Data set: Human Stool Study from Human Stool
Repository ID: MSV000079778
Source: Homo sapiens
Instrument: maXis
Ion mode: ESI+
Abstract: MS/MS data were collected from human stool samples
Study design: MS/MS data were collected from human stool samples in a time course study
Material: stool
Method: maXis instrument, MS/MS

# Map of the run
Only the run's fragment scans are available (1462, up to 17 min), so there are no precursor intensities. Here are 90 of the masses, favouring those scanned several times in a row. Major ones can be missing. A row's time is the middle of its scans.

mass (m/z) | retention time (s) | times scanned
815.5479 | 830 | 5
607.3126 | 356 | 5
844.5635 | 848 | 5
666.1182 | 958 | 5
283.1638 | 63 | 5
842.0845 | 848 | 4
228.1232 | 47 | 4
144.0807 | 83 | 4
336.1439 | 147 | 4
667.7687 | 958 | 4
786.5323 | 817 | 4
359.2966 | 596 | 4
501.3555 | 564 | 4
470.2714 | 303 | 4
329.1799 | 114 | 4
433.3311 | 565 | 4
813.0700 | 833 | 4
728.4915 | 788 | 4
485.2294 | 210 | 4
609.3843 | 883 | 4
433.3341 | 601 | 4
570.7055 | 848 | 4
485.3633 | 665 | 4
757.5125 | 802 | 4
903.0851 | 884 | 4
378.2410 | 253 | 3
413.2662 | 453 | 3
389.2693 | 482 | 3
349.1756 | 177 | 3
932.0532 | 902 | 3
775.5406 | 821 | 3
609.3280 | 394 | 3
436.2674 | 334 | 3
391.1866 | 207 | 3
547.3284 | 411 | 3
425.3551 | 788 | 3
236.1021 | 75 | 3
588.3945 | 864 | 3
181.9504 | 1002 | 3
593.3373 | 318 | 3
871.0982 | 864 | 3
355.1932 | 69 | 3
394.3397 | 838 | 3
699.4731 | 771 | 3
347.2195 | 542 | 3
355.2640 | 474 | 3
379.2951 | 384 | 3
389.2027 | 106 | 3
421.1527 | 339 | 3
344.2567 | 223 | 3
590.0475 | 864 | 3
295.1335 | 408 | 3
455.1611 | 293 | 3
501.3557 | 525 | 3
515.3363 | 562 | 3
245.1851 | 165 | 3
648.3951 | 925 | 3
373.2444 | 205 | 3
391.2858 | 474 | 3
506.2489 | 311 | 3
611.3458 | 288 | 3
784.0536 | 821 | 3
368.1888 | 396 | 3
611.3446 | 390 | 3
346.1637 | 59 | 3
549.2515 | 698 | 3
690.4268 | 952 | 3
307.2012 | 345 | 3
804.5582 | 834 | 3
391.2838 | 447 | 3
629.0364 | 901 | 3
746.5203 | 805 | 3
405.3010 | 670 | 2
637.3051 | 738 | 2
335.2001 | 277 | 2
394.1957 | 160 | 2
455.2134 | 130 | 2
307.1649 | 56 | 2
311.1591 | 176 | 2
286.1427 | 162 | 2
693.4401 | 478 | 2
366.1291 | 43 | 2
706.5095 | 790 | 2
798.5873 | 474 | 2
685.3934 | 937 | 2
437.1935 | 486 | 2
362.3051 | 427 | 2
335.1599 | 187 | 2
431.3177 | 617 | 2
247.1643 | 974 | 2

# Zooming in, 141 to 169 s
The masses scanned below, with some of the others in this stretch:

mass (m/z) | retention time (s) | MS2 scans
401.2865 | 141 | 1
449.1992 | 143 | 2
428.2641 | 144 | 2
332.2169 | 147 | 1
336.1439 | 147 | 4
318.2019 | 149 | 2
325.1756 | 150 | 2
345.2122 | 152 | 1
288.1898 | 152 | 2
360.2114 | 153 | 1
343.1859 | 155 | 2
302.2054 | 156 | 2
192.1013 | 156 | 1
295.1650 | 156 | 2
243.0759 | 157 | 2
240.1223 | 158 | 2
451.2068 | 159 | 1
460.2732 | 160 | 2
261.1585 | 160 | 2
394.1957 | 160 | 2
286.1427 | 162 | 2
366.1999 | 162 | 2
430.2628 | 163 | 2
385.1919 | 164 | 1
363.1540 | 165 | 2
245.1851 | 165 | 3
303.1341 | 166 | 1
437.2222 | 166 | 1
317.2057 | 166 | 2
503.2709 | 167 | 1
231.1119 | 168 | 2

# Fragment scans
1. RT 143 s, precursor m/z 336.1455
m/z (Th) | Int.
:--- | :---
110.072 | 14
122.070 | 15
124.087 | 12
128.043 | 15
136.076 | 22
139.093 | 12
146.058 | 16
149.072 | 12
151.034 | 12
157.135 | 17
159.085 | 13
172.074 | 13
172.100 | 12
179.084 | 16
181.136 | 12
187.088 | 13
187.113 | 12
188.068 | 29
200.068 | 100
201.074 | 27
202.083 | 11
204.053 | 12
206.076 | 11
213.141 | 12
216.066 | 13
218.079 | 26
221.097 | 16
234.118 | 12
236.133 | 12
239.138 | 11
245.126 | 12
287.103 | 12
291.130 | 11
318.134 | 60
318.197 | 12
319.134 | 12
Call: Tentative composition C17H22NO6+. This scan alone may not settle the call.

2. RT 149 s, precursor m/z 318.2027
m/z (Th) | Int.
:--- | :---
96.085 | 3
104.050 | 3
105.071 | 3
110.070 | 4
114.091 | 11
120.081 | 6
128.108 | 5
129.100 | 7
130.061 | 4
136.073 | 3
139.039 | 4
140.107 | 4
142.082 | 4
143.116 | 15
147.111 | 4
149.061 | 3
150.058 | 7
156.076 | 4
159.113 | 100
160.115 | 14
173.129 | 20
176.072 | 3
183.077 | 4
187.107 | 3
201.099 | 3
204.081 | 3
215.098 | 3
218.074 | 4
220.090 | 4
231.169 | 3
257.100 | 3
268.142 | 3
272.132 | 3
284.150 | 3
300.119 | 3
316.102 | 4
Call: Assigned ions: 173.129 C8H17N2O2+, 159.113 C7H15N2O2+, 120.081 C8H10N+, 114.091 C6H12NO+. Likely formula C14H27N3O5 ([M+H]+, ion C14H28N3O5+). Estimated probability 0.86.

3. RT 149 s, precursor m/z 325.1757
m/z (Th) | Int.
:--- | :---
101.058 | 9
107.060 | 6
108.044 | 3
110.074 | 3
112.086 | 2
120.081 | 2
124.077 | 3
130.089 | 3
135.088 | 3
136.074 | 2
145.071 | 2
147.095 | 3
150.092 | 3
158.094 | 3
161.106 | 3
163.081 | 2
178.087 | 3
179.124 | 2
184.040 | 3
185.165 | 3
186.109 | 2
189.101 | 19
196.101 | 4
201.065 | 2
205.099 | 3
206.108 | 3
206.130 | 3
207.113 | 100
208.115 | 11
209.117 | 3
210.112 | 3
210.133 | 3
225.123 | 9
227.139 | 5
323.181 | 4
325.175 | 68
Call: Tentative composition C16H25N2O5+. This scan alone may not settle the call. Estimated probability 0.81.

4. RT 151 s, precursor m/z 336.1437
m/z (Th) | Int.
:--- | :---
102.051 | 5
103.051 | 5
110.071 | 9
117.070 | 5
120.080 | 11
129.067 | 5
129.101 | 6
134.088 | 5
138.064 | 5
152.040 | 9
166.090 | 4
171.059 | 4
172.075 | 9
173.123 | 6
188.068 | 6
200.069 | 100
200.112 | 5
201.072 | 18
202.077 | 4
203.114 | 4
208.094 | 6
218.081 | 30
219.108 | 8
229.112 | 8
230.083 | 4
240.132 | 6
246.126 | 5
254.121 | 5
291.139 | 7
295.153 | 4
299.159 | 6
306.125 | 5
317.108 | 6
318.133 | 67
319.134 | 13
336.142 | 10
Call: Fragment formulas: 318.133 C17H20NO5+, 200.069 C12H10NO2+. Tentative composition C17H22NO6+. Estimated probability 0.62.

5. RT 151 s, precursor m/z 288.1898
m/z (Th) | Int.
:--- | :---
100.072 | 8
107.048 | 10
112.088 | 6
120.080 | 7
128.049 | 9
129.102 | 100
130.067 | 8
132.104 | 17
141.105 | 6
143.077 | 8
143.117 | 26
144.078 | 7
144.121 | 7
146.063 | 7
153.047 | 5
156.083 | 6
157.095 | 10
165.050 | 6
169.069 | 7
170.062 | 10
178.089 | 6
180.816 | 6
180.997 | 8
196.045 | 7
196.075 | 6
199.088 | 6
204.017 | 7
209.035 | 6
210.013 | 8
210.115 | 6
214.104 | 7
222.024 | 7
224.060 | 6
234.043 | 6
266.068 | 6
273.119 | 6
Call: Tentative composition C13H26N3O4+. This scan alone may not settle the call. Estimated probability 0.75.

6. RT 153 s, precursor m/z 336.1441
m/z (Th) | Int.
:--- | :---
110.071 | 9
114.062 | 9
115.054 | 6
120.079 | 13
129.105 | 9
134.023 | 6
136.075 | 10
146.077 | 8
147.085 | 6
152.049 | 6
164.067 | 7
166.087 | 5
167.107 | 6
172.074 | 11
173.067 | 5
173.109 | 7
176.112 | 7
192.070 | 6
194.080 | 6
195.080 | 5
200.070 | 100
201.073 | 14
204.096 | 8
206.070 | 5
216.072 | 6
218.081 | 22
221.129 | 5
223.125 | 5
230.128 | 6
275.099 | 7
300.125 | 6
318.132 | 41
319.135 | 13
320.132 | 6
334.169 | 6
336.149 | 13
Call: Assigned ions: 318.132 C17H20NO5+, 218.081 C12H12NO3+, 200.070 C12H10NO2+. Tentative composition C17H22NO6+. Estimated probability 0.80.

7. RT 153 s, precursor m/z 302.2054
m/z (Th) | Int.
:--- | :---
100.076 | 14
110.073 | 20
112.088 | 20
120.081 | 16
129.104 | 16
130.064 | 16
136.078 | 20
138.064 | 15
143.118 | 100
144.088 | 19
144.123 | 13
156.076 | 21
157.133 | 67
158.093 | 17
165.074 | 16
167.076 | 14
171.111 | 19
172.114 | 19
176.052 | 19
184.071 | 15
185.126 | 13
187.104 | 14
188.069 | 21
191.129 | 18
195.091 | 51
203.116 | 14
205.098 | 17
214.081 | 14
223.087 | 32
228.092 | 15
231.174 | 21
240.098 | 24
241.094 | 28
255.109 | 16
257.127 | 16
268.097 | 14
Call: Tentative composition C14H28N3O4+. This scan alone may not settle the call. Some main peaks are unassigned, so the spectrum may be mixed.

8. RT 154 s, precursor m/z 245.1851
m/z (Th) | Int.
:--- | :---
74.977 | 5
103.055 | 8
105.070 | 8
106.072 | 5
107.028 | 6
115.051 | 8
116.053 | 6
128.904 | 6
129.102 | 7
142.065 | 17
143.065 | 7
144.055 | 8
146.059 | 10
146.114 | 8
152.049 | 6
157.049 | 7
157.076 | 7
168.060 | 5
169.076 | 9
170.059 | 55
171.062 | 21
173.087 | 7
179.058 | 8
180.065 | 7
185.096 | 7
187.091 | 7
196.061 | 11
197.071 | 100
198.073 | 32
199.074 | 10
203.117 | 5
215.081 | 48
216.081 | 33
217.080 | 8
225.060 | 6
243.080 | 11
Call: Unknown.

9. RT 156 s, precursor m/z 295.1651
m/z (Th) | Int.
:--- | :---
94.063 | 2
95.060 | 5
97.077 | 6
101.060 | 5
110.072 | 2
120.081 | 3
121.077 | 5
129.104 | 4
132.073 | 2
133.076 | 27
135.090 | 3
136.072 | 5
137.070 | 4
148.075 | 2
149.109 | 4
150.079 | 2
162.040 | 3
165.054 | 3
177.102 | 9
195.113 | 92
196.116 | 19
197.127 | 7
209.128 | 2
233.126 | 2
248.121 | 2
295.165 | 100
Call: Peaks explained: 195.113 C10H15N2O2+, 177.102 C10H13N2O+, 133.076 C8H9N2+. Tentative composition C15H23N2O4+. Estimated probability 0.61.

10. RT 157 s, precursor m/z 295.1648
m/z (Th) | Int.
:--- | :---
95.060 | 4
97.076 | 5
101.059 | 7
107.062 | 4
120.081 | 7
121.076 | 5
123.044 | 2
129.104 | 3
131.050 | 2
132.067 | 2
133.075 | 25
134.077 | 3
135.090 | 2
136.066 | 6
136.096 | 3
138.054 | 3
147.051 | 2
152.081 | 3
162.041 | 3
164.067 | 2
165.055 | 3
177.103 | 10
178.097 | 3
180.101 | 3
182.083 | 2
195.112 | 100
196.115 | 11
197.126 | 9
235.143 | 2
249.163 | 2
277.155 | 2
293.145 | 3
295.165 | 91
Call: Assigned ions: 195.112 C10H15N2O2+, 177.103 C10H13N2O+, 133.075 C8H9N2+. Tentative composition C15H23N2O4+. Estimated probability 0.61.

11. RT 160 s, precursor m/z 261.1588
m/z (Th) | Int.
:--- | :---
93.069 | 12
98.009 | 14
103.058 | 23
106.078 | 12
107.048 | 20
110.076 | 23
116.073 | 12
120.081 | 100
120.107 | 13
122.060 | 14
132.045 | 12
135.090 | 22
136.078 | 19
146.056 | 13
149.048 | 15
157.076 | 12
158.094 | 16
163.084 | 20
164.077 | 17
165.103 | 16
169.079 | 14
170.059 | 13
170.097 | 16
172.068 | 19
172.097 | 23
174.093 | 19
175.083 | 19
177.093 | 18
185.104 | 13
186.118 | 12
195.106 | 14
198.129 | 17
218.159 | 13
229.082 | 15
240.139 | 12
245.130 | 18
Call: Tentative formulas, best first: C15H21N2O2+, score 0.12. By mass alone: 170.097 C12H12N+, 120.081 C8H10N+. Often a marker: 120.081 (phenylalanine immonium); isomers are possible.

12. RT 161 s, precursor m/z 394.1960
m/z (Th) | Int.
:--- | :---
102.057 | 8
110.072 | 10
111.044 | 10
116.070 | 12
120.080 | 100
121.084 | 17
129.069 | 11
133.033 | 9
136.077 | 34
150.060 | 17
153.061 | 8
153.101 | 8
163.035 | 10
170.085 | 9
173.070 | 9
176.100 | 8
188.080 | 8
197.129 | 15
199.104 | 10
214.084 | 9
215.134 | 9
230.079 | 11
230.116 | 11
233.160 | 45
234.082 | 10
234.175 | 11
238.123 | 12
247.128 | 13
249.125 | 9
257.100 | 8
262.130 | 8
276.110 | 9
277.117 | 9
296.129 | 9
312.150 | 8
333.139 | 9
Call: Likely formula C19H27N3O6 ([M+H]+, ion C19H28N3O6+). This scan alone may not settle the call. Estimated probability 0.70.

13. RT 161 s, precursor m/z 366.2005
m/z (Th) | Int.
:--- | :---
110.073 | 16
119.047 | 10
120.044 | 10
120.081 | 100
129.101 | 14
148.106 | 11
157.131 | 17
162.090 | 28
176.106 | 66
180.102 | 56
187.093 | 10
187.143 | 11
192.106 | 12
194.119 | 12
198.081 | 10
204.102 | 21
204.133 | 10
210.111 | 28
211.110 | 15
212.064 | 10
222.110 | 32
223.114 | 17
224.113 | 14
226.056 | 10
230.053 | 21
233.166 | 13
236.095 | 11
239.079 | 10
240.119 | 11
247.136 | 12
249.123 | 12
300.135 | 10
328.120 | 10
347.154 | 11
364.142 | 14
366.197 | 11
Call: Tentative composition C18H28N3O5+. This scan alone may not settle the call. Estimated probability 0.72.
Possible structures for C18H27N3O5 [M+H]+ (probability):
- Phe-Ser-Leu, CC(C)CC(NC(=O)C(CO)NC(=O)C(N)Cc1ccccc1)C(=O)O (10%)
- Phe-Ser-Ile, CCC(C)C(NC(=O)C(CO)NC(=O)C(N)Cc1ccccc1)C(=O)O (8%)
- Phe-Leu-Ser, CC(C)CC(NC(=O)C(N)Cc1ccccc1)C(=O)NC(CO)C(=O)O (8%)
- Ser-Phe-Ile, CCC(C)C(NC(=O)C(Cc1ccccc1)NC(=O)C(N)CO)C(=O)O (4%)
- Phe-Ile-Ser, CCC(C)C(NC(=O)C(N)Cc1ccccc1)C(=O)NC(CO)C(=O)O (3%)
- none of these (67%)

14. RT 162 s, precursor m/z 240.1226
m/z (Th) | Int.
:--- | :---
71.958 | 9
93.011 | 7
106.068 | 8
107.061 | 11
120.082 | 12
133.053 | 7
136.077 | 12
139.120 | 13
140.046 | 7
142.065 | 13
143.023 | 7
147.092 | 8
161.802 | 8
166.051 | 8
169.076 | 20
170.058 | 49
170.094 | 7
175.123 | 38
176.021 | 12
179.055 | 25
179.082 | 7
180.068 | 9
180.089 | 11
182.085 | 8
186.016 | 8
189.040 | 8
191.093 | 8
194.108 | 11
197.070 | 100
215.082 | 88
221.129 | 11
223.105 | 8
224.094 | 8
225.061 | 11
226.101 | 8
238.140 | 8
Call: By mass alone: 120.082 C8H10N+.

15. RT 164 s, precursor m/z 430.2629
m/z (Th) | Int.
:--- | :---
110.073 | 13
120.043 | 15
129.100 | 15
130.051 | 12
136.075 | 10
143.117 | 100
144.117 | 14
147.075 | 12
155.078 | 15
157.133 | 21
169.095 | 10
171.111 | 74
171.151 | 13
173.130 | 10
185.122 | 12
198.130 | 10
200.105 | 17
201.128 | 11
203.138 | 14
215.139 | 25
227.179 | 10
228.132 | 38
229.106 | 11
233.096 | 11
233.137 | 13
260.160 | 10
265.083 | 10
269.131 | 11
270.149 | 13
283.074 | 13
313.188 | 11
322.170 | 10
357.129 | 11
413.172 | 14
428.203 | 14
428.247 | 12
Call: By mass alone: 147.075 C5H11N2O3+, 130.051 C5H8NO3+.

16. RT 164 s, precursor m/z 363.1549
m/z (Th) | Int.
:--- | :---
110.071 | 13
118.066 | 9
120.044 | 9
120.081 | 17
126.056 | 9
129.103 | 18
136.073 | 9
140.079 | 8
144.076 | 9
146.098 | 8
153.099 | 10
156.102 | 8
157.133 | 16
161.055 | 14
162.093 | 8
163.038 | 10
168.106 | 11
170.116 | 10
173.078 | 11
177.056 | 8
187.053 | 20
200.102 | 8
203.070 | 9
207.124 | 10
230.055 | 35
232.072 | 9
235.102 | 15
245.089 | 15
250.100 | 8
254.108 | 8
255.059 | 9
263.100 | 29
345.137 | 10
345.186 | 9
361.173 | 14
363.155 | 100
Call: Peaks explained: 129.103 C6H13N2O+, 120.081 C8H10N+. Tentative composition C18H23N2O6+. Estimated probability 0.63.
Possible structures for C18H22N2O6 [M+H]+ (probability):
- CC(C)(C)OC(=O)NC(Cc1ccccc1)C(=O)ON1C(=O)CCC1=O (44%)
- none of these (56%)

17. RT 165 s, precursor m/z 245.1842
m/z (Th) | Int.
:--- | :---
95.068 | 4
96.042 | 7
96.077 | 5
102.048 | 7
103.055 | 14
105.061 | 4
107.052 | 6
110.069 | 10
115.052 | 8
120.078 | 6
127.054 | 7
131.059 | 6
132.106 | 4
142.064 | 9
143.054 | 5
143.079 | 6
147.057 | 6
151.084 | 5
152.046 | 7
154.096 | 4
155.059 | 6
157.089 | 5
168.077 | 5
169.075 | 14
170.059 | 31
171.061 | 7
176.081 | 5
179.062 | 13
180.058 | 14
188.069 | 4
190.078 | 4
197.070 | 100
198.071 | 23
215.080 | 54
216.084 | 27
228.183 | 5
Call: Tentative composition C12H25N2O3+. This scan alone may not settle the call. Some main peaks are unassigned, so the spectrum may be mixed.

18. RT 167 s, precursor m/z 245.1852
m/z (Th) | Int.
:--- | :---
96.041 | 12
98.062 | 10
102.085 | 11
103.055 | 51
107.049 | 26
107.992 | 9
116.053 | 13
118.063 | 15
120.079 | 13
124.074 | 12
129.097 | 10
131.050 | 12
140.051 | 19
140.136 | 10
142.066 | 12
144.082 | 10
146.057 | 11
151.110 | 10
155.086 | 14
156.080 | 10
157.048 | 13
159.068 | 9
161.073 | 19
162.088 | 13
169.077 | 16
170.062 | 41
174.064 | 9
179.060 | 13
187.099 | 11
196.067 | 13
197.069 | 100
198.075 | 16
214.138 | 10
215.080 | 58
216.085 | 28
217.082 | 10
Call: Tentative composition C12H25N2O3+. This scan alone may not settle the call. Some main peaks are unassigned, so the spectrum may be mixed.

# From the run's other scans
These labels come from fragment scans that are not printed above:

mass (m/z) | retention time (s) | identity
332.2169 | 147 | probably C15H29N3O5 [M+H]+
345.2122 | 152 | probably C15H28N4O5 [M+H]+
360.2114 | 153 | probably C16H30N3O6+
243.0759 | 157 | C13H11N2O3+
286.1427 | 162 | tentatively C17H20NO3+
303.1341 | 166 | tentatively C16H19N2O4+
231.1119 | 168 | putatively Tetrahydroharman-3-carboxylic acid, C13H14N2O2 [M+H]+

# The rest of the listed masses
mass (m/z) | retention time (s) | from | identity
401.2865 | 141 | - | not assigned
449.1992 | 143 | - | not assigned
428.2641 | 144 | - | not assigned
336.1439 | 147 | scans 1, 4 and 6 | tentatively C17H22NO6+
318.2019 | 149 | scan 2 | probably C14H27N3O5 [M+H]+
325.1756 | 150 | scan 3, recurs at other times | tentatively C16H25N2O5+ (perhaps background, or a peak's tail)
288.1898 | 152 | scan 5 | tentatively C13H26N3O4+
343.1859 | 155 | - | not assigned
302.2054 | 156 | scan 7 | tentatively C14H28N3O4+ (the spectrum may be mixed)
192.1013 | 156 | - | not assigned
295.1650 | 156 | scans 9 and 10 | tentatively C15H23N2O4+
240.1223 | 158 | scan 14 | not assigned
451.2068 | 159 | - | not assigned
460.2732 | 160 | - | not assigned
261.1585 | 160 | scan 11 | not assigned
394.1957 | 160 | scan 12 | probably C19H27N3O6 [M+H]+
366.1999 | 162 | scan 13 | tentatively C18H28N3O5+
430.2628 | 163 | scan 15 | not assigned
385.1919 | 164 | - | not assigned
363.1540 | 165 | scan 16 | tentatively C18H23N2O6+
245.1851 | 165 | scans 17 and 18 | tentatively C12H25N2O3+ (the spectrum may be mixed)
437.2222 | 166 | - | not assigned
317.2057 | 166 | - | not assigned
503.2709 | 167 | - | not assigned